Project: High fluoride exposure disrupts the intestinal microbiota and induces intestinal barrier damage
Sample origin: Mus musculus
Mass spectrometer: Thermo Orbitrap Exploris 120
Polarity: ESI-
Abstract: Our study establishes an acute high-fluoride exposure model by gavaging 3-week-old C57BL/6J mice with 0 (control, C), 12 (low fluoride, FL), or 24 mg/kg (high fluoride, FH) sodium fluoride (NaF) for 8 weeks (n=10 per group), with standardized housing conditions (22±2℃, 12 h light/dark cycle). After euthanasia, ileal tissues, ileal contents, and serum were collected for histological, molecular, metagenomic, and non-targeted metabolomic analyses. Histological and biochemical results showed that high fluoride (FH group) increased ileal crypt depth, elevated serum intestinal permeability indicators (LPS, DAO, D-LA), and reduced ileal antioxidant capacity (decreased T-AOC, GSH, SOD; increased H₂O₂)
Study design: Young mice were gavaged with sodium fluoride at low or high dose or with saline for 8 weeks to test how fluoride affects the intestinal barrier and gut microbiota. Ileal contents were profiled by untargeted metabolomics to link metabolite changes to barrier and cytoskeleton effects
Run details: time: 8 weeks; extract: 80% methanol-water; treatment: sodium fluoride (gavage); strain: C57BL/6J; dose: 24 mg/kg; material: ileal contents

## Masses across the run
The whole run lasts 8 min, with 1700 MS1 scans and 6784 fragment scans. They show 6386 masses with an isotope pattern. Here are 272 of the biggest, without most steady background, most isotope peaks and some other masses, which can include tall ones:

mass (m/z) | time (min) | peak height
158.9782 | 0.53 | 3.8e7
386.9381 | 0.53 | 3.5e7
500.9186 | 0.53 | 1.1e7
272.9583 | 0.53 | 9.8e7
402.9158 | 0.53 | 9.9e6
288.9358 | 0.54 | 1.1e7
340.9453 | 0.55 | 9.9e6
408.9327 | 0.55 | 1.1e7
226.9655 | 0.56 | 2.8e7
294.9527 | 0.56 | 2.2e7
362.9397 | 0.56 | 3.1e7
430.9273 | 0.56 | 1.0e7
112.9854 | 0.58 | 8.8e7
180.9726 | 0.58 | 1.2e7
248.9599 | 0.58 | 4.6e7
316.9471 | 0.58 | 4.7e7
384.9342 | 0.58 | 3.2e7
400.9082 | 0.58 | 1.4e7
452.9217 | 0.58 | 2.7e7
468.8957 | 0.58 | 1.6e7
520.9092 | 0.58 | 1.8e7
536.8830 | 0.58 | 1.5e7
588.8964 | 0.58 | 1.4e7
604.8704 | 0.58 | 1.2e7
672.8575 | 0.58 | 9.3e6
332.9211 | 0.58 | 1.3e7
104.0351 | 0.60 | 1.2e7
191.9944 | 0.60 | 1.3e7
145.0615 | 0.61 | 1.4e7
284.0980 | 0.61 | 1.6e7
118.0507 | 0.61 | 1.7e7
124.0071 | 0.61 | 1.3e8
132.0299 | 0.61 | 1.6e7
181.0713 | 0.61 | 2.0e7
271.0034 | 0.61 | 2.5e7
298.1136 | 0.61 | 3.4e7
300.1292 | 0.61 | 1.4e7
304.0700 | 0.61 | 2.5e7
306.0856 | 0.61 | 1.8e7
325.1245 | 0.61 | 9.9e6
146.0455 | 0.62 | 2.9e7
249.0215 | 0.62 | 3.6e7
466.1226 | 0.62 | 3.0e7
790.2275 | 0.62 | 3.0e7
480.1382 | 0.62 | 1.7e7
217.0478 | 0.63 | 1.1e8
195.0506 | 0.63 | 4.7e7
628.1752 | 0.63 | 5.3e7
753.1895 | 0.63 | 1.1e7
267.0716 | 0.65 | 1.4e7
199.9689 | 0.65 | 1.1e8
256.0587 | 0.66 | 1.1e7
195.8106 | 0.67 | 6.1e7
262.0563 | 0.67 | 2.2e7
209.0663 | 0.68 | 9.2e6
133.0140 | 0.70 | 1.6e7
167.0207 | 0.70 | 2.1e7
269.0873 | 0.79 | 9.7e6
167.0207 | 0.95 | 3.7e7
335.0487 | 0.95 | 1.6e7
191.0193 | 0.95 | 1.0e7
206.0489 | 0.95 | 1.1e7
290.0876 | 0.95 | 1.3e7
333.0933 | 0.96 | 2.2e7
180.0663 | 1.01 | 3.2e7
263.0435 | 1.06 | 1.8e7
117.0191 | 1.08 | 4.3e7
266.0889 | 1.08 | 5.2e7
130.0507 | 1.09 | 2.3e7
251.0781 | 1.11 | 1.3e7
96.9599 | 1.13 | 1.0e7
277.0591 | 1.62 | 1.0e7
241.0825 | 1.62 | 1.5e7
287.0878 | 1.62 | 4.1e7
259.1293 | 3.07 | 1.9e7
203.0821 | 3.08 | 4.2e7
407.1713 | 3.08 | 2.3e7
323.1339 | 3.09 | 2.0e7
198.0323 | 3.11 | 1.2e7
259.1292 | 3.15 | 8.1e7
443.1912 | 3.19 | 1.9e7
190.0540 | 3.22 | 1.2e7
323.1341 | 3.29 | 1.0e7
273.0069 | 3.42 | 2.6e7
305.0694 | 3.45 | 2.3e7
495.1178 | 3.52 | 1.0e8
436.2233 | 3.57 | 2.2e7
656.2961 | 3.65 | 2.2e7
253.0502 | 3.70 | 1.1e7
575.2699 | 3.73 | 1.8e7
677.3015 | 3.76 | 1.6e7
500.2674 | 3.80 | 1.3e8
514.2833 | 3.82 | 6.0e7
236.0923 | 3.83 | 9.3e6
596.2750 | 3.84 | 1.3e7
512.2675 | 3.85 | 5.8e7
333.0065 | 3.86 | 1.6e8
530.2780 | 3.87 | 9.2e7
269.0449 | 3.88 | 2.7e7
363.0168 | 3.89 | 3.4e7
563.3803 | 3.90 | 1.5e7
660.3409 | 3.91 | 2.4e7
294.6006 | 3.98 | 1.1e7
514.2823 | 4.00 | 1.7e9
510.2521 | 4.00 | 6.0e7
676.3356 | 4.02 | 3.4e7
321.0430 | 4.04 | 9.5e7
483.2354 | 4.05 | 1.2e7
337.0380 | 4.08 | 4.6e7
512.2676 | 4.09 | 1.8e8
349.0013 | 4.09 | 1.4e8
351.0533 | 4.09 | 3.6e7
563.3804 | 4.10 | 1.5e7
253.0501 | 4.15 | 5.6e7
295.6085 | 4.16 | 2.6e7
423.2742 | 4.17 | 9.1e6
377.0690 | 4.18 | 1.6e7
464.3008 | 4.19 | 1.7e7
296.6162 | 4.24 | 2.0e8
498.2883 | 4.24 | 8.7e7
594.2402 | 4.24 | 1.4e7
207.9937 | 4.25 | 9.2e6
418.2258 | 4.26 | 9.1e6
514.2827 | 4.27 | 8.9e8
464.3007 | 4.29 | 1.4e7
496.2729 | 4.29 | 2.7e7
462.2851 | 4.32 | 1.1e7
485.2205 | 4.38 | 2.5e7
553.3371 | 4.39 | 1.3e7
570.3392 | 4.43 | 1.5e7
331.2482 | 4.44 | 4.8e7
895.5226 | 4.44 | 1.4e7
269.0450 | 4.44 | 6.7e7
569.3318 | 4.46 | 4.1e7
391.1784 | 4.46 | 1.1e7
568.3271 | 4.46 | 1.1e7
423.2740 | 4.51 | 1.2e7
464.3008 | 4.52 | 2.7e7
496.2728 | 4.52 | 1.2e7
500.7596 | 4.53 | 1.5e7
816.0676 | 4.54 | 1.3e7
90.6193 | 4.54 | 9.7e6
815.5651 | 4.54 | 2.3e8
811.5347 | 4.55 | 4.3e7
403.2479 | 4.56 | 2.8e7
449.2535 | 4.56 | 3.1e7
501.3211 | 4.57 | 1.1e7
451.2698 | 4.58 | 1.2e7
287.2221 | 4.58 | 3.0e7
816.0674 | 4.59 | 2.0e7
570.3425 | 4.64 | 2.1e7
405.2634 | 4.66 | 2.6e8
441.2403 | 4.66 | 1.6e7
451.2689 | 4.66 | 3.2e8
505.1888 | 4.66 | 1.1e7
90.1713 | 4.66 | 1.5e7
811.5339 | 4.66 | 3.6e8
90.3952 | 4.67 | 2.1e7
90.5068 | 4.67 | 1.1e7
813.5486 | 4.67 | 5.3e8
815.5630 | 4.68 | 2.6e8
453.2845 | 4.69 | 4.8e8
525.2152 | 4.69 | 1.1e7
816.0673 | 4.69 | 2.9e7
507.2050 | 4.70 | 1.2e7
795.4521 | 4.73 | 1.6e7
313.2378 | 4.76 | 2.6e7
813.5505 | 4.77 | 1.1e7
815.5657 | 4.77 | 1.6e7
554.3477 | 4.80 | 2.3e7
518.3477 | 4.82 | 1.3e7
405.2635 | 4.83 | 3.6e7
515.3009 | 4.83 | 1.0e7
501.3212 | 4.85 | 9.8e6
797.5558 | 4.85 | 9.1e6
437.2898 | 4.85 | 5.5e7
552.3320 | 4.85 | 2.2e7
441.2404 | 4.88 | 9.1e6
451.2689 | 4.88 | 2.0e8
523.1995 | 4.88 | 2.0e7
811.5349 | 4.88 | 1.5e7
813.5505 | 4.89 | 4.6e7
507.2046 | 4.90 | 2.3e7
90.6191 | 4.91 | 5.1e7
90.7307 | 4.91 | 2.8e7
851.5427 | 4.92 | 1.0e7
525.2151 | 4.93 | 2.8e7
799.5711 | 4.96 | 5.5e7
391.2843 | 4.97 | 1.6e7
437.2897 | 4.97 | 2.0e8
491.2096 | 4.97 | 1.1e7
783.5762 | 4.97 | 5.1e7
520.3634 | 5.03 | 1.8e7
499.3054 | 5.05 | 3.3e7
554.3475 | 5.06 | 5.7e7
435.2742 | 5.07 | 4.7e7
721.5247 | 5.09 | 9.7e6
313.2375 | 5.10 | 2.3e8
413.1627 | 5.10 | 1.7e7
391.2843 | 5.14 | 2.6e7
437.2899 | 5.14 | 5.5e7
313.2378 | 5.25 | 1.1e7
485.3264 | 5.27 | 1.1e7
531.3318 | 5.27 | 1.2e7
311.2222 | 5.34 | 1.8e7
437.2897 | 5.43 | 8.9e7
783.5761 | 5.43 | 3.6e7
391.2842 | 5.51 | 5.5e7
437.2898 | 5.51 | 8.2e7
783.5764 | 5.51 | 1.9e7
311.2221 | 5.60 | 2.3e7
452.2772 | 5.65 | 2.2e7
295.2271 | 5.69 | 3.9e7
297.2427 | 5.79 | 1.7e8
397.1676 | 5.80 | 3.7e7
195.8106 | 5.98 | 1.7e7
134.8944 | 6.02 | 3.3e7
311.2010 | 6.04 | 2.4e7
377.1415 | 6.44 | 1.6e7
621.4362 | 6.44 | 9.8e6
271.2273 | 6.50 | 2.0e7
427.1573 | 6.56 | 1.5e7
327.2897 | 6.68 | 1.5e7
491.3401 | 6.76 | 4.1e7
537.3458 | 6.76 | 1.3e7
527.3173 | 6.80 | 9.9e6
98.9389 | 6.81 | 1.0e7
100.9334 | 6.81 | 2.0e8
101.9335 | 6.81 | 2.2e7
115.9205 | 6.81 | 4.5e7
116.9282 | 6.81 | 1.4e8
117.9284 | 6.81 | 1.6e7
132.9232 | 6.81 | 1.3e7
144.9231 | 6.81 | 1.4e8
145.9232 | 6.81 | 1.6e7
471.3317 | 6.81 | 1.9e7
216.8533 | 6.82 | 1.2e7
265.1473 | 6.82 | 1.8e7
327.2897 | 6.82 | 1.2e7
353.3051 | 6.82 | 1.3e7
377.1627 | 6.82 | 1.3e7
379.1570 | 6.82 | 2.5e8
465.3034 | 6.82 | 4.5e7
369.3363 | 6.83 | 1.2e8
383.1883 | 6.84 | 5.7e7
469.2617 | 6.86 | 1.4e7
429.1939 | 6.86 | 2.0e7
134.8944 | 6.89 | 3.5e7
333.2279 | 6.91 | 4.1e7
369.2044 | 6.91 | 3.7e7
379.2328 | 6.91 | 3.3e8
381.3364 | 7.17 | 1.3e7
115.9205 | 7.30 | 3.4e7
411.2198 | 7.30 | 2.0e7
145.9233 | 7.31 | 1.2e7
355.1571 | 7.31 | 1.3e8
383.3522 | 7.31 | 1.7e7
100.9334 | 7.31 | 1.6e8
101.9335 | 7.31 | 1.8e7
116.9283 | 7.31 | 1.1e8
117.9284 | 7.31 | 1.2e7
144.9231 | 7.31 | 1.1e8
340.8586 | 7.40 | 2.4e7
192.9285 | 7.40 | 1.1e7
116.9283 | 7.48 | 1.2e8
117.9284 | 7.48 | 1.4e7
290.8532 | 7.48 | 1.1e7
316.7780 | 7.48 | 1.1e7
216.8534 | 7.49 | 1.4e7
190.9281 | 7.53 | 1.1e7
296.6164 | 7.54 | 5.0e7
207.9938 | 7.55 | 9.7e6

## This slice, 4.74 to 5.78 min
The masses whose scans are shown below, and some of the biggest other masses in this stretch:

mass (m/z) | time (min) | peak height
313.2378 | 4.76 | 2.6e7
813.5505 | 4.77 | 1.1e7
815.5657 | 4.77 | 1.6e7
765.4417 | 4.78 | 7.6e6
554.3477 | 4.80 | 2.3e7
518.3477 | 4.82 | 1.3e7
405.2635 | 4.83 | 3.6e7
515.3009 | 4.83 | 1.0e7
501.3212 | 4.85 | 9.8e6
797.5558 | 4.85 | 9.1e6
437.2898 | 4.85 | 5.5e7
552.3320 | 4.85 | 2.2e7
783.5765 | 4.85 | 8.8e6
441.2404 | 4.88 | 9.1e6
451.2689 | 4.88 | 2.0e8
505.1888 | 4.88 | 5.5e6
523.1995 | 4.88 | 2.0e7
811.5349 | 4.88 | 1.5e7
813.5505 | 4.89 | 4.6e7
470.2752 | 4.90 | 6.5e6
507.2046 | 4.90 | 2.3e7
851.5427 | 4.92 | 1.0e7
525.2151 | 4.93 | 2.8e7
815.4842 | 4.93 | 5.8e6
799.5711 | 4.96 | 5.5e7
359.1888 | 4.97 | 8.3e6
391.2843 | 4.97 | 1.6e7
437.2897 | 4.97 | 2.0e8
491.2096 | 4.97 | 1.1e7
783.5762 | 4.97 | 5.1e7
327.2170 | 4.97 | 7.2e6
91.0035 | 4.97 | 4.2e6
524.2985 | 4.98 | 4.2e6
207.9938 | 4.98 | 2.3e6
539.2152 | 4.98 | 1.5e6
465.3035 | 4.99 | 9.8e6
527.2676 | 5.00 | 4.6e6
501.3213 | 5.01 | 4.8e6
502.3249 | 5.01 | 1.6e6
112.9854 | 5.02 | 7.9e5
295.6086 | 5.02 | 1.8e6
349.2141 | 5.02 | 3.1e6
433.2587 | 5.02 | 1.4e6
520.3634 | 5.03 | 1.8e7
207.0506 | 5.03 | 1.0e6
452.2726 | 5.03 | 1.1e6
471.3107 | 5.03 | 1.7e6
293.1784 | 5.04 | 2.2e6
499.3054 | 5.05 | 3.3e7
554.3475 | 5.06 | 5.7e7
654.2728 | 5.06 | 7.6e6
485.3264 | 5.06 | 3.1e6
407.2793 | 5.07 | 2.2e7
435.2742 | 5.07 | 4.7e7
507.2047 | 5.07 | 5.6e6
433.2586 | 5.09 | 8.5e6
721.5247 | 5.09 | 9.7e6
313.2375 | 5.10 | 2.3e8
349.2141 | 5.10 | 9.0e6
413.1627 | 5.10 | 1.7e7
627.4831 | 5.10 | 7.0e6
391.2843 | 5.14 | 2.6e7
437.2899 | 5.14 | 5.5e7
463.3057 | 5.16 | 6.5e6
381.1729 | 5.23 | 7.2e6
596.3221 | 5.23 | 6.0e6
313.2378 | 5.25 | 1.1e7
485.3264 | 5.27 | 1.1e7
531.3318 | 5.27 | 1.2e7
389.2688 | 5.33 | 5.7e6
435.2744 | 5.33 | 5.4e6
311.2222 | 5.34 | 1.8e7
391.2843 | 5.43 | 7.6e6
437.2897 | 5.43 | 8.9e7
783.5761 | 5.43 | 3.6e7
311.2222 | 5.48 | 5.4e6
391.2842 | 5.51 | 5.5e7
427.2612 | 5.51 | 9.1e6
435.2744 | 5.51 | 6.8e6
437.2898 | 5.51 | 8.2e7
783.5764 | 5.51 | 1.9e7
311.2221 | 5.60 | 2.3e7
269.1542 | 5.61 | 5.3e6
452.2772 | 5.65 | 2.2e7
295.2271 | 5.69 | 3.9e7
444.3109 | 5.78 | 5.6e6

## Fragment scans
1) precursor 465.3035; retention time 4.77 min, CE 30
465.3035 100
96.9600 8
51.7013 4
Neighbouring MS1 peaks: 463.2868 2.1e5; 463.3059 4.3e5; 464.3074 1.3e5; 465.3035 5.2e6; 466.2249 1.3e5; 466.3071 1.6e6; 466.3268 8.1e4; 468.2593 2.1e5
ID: Likely cholesterol sulfate, CC(C)CCCC(C)C1CCC2C3CC=C4CC(OS(=O)(=O)O)CCC4(C)C3CCC12C or a close isomer (C27H46O4S, [M-H]-). Confidence 0.75. Likely class: Steroids and steroid derivatives. A better scan would help confirm this.
Ranked candidates for C27H46O4S [M-H]-:
cholesterol sulfate, CC(C)CCCC(C)C1CCC2C3CC=C4CC(OS(=O)(=O)O)CCC4(C)C3CCC12C (45%)
CC(CCC(C)(C)C)C1CCC2C3CC=C4CC(OS(=O)(=O)O)CCC4(C)C3CCC12C (10%)
CC(C)CCCC(C)C1CC2C3CC=C4CC(OS(=O)(=O)O)CCC4(C)C3CCC2(C)C1 (3%)
none of these (42%)
Fragment ions:
465.3035 = C27H45O4S- precursor
96.9600 = HO4S-

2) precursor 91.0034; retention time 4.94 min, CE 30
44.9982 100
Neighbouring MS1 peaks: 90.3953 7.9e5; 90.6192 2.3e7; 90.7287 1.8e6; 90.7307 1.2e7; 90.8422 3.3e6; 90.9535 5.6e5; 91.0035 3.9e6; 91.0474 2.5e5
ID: Ion formula C2H3O4-; adduct and structure open. A better scan would help confirm this. Confidence 0.92. The spectrum may be mixed.
Fragment ions:
44.9982 = CHO2-

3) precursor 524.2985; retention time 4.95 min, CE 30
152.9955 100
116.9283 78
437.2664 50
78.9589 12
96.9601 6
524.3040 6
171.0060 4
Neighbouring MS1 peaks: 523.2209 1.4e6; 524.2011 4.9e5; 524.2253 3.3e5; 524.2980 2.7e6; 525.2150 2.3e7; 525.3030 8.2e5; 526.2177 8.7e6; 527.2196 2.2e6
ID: A weak lead: LPS 18:0, C24H48NO9P, [M-H]-. Confidence 0.62.
Fragment ions:
524.3040 = C24H47NO9P- precursor
437.2664 = C21H42O7P-
152.9955 = C3H6O5P-
78.9589 = O3P-

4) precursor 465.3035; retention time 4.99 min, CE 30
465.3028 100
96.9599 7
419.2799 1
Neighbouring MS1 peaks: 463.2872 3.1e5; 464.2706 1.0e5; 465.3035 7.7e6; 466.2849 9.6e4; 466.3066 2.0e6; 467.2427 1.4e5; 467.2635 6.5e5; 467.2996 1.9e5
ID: Likely cholesterol sulfate, CC(C)CCCC(C)C1CCC2C3CC=C4CC(OS(=O)(=O)O)CCC4(C)C3CCC12C or a close isomer (C27H46O4S, [M-H]-). Confidence 0.75. Likely class: Steroids and steroid derivatives. A better scan would help confirm this.
Ranked candidates for C27H46O4S [M-H]-:
cholesterol sulfate, CC(C)CCCC(C)C1CCC2C3CC=C4CC(OS(=O)(=O)O)CCC4(C)C3CCC12C (45%)
CC(CCC(C)(C)C)C1CCC2C3CC=C4CC(OS(=O)(=O)O)CCC4(C)C3CCC12C (10%)
CC(C)CCCC(C)C1CC2C3CC=C4CC(OS(=O)(=O)O)CCC4(C)C3CCC2(C)C1 (3%)
none of these (42%)
Fragment ions:
465.3028 = C27H45O4S- precursor
96.9599 = HO4S-

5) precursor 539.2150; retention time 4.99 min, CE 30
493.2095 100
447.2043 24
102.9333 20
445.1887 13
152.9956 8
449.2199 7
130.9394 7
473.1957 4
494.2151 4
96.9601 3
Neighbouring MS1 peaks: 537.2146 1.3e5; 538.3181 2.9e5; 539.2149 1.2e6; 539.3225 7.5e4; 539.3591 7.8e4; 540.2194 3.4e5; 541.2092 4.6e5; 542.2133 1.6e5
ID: Mass differences fit CH2O2 to 493.2095. Candidate ion formulas, none certain: C26H36ClN2O8-, score 0.43.

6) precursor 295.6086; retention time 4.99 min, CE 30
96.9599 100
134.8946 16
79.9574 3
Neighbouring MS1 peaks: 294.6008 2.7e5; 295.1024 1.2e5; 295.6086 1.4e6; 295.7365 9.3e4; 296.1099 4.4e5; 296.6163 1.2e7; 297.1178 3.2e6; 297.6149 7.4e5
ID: Reads as inorganic or metal-containing ion. Confidence 0.80.

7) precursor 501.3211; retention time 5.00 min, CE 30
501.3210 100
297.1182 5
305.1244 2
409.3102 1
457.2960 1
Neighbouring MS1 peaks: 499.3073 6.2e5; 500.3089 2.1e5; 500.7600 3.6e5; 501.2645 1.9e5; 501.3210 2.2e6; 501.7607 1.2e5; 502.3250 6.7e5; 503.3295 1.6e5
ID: Tentative composition C30H45O6-.

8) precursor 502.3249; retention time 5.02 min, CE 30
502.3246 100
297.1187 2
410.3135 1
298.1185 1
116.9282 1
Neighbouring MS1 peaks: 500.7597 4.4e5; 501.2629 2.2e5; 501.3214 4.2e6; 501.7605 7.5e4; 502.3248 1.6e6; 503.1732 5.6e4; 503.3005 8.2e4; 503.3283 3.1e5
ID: Tentative composition C30H45O6-. The selected precursor is its M+1 isotope peak.

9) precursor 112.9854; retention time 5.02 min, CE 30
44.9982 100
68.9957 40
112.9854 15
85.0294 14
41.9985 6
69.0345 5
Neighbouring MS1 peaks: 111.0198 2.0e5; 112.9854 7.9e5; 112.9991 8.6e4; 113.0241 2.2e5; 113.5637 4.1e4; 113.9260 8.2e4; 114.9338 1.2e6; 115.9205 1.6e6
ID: Ion formula C2F3O2-; adduct and structure open. Some main peaks are unassigned, so the spectrum may be mixed.

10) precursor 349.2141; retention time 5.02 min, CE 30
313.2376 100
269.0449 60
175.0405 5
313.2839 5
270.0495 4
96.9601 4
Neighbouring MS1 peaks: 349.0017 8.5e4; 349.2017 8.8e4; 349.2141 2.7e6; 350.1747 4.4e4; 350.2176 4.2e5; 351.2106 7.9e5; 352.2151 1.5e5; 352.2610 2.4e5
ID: C18H34ClO4-; most likely C18H34O4 as [M+Cl]-. No structure assigned. Confidence 0.79.
Ranked candidates for C18H34O4 [M+Cl]-:
9-hydroxy-9-(5-pentyloxolan-2-yl)nonanoic acid, CCCCCC1CCC(C(O)CCCCCCCC(=O)O)O1 (10%)
none of these (90%)
Fragment ions:
313.2376 = C18H33O4-

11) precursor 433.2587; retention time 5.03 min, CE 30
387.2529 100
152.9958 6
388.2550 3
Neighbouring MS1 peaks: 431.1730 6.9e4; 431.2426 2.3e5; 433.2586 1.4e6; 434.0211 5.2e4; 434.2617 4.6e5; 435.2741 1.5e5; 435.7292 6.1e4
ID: Tentative composition C25H37O6-. Confidence 0.90. Likely class: Steroids and steroid derivatives.
Fragment ions:
387.2529 = C24H35O4-

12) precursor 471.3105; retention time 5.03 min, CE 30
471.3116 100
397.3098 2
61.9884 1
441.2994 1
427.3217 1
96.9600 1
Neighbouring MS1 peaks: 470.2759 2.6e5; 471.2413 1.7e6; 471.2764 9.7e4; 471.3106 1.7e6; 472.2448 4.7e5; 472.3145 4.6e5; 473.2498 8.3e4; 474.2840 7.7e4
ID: Tentative composition C29H43O5-. Confidence 0.89. The spectrum may be mixed.
Fragment ions:
471.3116 = C29H43O5- precursor
441.2994 = C28H41O4-
427.3217 = C28H43O3-
397.3098 = C27H41O2-

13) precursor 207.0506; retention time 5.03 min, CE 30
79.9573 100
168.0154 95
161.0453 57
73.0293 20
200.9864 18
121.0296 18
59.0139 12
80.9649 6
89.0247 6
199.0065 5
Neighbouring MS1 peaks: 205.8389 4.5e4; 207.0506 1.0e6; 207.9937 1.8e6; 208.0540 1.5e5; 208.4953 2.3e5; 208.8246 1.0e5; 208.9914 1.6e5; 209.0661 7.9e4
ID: Ion formula C7H11O7-; adduct and structure open. Some main peaks are unassigned, so the spectrum may be mixed.

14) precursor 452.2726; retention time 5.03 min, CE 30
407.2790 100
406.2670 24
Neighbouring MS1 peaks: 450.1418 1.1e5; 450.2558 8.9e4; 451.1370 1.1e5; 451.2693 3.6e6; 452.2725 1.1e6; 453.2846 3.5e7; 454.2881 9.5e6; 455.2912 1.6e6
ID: Ion formula C25H39O7-; adduct and structure open. Confidence 0.98. Likely class: Steroids and steroid derivatives. The selected precursor is its M+1 isotope peak.

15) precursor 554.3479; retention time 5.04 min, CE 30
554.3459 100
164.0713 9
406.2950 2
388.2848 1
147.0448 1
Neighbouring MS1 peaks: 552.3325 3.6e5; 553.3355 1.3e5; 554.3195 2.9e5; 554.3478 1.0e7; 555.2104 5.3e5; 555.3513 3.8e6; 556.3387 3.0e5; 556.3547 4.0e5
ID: Ion formula C33H48NO6-; adduct and structure open. Confidence 1.00. Likely class: Steroids and steroid derivatives.
Fragment ions:
554.3459 = C33H48NO6- precursor
406.2950 = C24H40NO4-
388.2848 = C24H38NO3-
164.0713 = C9H10NO2-
147.0448 = C9H7O2-

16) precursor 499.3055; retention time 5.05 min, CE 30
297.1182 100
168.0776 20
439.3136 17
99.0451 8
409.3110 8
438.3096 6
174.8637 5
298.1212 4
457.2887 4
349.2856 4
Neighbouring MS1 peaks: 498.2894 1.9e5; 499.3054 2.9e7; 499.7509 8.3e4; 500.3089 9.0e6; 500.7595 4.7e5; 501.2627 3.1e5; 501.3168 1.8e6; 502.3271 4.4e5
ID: Ion formula C30H43O6-; adduct and structure open. A better scan would help confirm this. Some main peaks are unassigned, so the spectrum may be mixed.

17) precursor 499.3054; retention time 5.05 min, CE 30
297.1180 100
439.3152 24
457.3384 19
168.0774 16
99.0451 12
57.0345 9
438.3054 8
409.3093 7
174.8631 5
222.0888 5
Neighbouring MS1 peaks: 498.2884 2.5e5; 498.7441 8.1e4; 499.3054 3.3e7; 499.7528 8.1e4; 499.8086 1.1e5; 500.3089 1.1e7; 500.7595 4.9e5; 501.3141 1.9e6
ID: Ion formula C30H43O6-; adduct and structure open. A better scan would help confirm this. Some main peaks are unassigned, so the spectrum may be mixed.

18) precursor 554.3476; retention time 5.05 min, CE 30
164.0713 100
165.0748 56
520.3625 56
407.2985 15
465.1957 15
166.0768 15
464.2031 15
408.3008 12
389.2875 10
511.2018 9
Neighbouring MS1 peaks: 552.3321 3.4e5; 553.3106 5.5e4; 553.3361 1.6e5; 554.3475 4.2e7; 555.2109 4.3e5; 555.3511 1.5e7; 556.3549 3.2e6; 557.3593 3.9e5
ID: Ion formula C33H48NO6-; adduct and structure open. Some main peaks are unassigned, so the spectrum may be mixed.

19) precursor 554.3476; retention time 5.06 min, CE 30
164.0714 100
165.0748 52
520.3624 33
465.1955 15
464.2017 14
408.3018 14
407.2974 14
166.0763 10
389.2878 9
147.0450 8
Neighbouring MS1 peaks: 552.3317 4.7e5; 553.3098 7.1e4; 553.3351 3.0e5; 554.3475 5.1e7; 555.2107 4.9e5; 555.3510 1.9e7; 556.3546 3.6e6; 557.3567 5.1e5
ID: Ion formula C33H48NO6-; adduct and structure open.

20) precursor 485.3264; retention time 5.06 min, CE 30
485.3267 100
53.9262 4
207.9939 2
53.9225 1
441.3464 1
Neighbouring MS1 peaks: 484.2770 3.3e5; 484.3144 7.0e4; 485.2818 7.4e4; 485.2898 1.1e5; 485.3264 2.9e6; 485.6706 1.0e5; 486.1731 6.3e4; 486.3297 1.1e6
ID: Tentative composition C30H45O5-. This ion alone may not settle the call.

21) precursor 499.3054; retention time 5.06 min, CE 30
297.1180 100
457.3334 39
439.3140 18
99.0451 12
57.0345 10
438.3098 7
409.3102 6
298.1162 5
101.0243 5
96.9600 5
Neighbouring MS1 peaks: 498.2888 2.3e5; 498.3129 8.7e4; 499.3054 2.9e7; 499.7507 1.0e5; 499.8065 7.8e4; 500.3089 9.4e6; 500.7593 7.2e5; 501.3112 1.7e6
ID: Ion formula C30H43O6-; adduct and structure open. A better scan would help confirm this. Some main peaks are unassigned, so the spectrum may be mixed.

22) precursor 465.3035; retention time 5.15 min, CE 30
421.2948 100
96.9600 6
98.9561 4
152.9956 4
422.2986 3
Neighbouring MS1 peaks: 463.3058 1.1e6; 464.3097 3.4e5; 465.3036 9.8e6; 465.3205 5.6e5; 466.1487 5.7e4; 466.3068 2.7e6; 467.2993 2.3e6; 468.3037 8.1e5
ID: Ion formula C27H45O4S-; adduct and structure open. A better scan would help confirm this. Some main peaks are unassigned, so the spectrum may be mixed.

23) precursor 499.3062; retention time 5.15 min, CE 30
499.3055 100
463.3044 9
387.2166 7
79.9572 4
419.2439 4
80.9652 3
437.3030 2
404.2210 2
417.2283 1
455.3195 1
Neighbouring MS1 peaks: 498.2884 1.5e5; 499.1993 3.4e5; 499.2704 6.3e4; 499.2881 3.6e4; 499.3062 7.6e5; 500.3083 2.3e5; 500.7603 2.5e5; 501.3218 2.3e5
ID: Ion formula C30H43O6-; adduct and structure open. A better scan would help confirm this.

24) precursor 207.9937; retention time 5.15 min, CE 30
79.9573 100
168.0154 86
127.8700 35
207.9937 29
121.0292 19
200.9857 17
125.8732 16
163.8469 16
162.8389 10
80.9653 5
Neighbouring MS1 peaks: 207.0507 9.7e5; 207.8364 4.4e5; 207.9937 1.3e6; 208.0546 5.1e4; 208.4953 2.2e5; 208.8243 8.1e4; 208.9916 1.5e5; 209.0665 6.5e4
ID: Reads as inorganic or metal-containing ion. A better scan would help confirm this. Confidence 0.78.

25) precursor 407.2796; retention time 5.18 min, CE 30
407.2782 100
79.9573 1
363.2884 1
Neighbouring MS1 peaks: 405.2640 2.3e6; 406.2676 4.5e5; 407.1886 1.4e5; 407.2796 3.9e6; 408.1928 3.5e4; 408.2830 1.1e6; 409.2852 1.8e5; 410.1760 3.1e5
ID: Tentative composition C24H39O5-. Possibly formed in the source.

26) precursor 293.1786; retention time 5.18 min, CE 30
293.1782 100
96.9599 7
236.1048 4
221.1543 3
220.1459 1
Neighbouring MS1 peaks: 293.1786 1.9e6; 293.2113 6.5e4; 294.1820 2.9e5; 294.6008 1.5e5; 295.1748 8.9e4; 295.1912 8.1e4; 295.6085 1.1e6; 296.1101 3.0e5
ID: [M-H]- of C14H30O4S; a weak lead is Myristyl sulfate, CCCCCCCCCCCCCCOS(=O)(=O)O or something close to it. Confidence 0.51.
Fragment ions:
293.1782 = C14H29O4S- precursor
221.1543 = C14H21O2-
96.9599 = HO4S-

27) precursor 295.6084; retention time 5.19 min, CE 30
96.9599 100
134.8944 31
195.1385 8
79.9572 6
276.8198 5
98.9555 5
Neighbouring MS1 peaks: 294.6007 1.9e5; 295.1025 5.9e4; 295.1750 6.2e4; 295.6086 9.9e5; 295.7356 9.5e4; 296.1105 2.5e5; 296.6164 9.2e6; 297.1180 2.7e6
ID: Reads as inorganic or metal-containing ion. Confidence 0.80.

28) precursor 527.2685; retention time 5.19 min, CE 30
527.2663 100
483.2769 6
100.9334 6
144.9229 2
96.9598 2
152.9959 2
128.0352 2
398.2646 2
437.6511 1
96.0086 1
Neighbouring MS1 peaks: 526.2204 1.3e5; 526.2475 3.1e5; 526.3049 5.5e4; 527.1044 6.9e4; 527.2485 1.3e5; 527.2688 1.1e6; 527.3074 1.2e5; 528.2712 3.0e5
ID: Not annotated.

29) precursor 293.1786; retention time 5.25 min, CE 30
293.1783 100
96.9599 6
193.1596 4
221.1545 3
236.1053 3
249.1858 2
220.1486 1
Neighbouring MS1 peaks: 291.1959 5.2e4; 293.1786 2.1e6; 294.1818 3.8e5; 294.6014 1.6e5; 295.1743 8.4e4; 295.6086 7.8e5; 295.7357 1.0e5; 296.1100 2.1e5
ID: C14H29O4S-; most likely C14H30O4S as [M-H]-. No structure assigned. A better scan would help confirm this. Confidence 0.92.
Fragment ions:
293.1783 = C14H29O4S- precursor
221.1545 = C14H21O2-
193.1596 = C13H21O-
96.9599 = HO4S-

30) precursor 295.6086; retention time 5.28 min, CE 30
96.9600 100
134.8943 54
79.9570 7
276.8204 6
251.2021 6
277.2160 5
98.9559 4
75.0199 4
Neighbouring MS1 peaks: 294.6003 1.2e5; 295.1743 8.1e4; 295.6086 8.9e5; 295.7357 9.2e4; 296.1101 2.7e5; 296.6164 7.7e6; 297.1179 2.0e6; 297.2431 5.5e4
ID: Reads as inorganic or metal-containing ion. Confidence 0.80.

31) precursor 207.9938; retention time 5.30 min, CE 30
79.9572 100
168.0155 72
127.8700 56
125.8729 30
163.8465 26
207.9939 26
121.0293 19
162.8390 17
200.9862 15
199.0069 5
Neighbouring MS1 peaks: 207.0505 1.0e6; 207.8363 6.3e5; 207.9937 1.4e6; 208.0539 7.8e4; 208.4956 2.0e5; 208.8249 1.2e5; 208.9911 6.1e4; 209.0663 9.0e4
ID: Reads as inorganic or metal-containing ion. Confidence 0.80.

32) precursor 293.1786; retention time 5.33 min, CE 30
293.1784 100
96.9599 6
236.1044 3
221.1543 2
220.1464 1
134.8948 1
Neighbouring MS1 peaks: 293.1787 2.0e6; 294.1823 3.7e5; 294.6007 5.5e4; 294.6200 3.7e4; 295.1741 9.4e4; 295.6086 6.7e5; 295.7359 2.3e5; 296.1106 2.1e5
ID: Likely Myristyl sulfate, CCCCCCCCCCCCCCOS(=O)(=O)O or a close isomer (C14H30O4S, [M-H]-). Confidence 0.79.
Fragment ions:
293.1784 = C14H29O4S- precursor
221.1543 = C14H21O2-
96.9599 = HO4S-

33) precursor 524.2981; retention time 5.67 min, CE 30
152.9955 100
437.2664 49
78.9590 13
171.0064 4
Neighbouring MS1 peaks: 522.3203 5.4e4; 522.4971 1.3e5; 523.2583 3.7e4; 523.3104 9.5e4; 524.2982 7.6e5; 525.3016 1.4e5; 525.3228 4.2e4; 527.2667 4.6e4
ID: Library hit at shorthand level: LPS 18:0 | C24H48NO9P | [M-H]-. The spectrum gives chain length, not branching or attachment site.
Fragment ions:
437.2664 = C21H42O7P-
171.0064 = C3H8O6P-
152.9955 = C3H6O5P-
78.9590 = O3P-

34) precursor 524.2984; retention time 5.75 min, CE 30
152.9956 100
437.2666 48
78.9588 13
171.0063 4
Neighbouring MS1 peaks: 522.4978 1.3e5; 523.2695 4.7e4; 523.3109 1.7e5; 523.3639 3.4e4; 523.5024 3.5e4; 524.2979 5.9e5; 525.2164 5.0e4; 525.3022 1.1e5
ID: [M-H]- of LPS 18:0, C24H48NO9P; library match, given at the level the spectrum supports. The spectrum gives chain length, not branching or attachment site.
Fragment ions:
437.2666 = C21H42O7P-
171.0063 = C3H8O6P-
152.9956 = C3H6O5P-
78.9588 = O3P-

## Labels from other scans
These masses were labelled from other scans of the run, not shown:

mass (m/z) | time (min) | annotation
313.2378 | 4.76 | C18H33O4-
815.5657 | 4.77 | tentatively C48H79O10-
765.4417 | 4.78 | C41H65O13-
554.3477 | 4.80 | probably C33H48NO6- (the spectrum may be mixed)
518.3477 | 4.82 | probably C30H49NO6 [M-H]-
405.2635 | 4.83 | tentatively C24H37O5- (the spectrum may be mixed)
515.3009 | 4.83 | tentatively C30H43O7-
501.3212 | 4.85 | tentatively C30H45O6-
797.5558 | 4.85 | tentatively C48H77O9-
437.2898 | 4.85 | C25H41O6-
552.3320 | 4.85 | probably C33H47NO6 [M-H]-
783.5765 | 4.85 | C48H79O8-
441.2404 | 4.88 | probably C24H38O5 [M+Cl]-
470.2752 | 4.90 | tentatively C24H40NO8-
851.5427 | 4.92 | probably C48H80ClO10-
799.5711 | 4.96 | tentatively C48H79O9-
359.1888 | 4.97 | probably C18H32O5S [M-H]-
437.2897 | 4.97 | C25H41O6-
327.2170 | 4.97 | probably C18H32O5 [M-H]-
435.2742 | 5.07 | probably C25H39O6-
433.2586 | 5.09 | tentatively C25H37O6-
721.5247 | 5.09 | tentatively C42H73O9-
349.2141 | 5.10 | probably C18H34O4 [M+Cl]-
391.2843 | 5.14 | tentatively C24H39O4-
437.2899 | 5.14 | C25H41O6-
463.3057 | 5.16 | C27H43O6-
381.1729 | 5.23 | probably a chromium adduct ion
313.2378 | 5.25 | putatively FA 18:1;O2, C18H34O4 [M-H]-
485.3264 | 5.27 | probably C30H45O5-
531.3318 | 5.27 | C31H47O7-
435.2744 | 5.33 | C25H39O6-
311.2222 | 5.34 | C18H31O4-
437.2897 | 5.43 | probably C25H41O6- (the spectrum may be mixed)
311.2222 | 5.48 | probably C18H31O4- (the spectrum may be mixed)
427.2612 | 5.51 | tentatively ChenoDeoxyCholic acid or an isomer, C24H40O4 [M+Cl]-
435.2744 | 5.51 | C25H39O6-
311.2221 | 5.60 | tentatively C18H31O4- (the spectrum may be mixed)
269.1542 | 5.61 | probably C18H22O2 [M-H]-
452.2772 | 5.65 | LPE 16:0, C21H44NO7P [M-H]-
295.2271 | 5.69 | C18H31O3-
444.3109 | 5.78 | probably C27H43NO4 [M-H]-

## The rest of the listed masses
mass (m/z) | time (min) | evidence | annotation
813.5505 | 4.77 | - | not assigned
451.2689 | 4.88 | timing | probably [M+HCOO]- of the molecule that gives 441.2404 (C24H38O5)
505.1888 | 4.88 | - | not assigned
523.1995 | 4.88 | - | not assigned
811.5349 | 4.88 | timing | probably [2M-H]- of the molecule that gives 441.2404 (C24H38O5)
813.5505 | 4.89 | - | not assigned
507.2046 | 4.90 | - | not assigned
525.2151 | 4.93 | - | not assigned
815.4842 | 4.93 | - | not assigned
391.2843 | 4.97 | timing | probably [M-H]- of the molecule that gives 437.2897 (C24H40O4)
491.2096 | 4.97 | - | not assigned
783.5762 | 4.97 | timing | probably [2M-H]- of the molecule that gives 437.2897 (C24H40O4)
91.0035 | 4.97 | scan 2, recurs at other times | probably C2H3O4- (the spectrum may be mixed) (perhaps background, or a peak's tail)
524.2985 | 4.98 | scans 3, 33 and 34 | putatively LPS 18:0, C24H48NO9P [M-H]-
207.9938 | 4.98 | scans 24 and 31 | probably an inorganic or metal-containing ion
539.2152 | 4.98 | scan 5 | not assigned
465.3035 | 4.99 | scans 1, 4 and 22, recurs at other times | likely cholesterol sulfate or an isomer, C27H46O4S [M-H]- (perhaps background, or a peak's tail)
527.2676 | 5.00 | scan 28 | not assigned
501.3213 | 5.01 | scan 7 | tentatively C30H45O6-
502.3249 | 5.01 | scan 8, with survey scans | probably an isotope peak of 501.3213
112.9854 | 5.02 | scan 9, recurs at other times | probably C2F3O2- (the spectrum may be mixed) (perhaps background, or a peak's tail)
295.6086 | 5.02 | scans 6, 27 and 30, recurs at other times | probably an inorganic or metal-containing ion (perhaps background, or a peak's tail)
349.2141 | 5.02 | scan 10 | probably C18H34O4 [M+Cl]-
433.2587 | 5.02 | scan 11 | tentatively C25H37O6-
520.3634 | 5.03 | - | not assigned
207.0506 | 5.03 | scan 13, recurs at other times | probably C7H11O7- (the spectrum may be mixed) (perhaps background, or a peak's tail)
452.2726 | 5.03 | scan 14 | perhaps an isotope peak of C25H39O7-
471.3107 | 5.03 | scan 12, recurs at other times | tentatively C29H43O5- (the spectrum may be mixed) (perhaps background, or a peak's tail)
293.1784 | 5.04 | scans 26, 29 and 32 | likely Myristyl sulfate or an isomer, C14H30O4S [M-H]-, usually a lab contaminant
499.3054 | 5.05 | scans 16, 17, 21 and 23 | probably C30H43O6- (the spectrum may be mixed)
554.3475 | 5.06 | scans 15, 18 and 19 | C33H48NO6-
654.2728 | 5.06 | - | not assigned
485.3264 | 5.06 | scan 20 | tentatively C30H45O5-
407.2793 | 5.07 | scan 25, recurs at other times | tentatively C24H39O5- (perhaps background, or a peak's tail)
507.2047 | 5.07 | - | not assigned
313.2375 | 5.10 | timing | probably [M-H]- of the molecule that gives 349.2141 (C18H34O4)
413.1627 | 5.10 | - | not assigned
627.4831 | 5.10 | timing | probably [2M-H]- of the molecule that gives 349.2141 (C18H34O4)
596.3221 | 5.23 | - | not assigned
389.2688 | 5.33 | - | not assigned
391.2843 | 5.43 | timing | probably [M-H]- of the molecule that gives 437.2897 (C24H40O4)
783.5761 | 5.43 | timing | probably [2M-H]- of the molecule that gives 437.2897 (C24H40O4)
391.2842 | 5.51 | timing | probably [M-H]- of the molecule that gives 427.2612 (tentatively ChenoDeoxyCholic acid or an isomer)
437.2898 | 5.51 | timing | probably [M+HCOO]- of the molecule that gives 427.2612 (tentatively ChenoDeoxyCholic acid or an isomer)
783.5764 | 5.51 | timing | probably [2M-H]- of the molecule that gives 427.2612 (tentatively ChenoDeoxyCholic acid or an isomer)

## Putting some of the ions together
- At 4.88 min, 3 masses probably come from one molecule, C24H38O5: 441.2404 [M+Cl]-, 451.2689 [M+HCOO]- and 811.5349 [2M-H]-.
- At 4.97 min, 3 masses probably come from one molecule, C24H40O4: 437.2897 [M+HCOO]-, 391.2843 [M-H]- and 783.5762 [2M-H]-.
- At 5.10 min, 3 masses probably come from one molecule, C18H34O4: 349.2141 [M+Cl]-, 313.2375 [M-H]- and 627.4831 [2M-H]-.
- At 5.43 min, 3 masses probably come from one molecule, C24H40O4: 437.2897 [M+HCOO]-, 391.2843 [M-H]- and 783.5761 [2M-H]-.
- At 5.51 min, 4 masses probably come from one molecule, tentatively ChenoDeoxyCholic acid or an isomer (C24H40O4): 427.2612 [M+Cl]-, 391.2842 [M-H]-, 437.2898 [M+HCOO]- and 783.5764 [2M-H]-.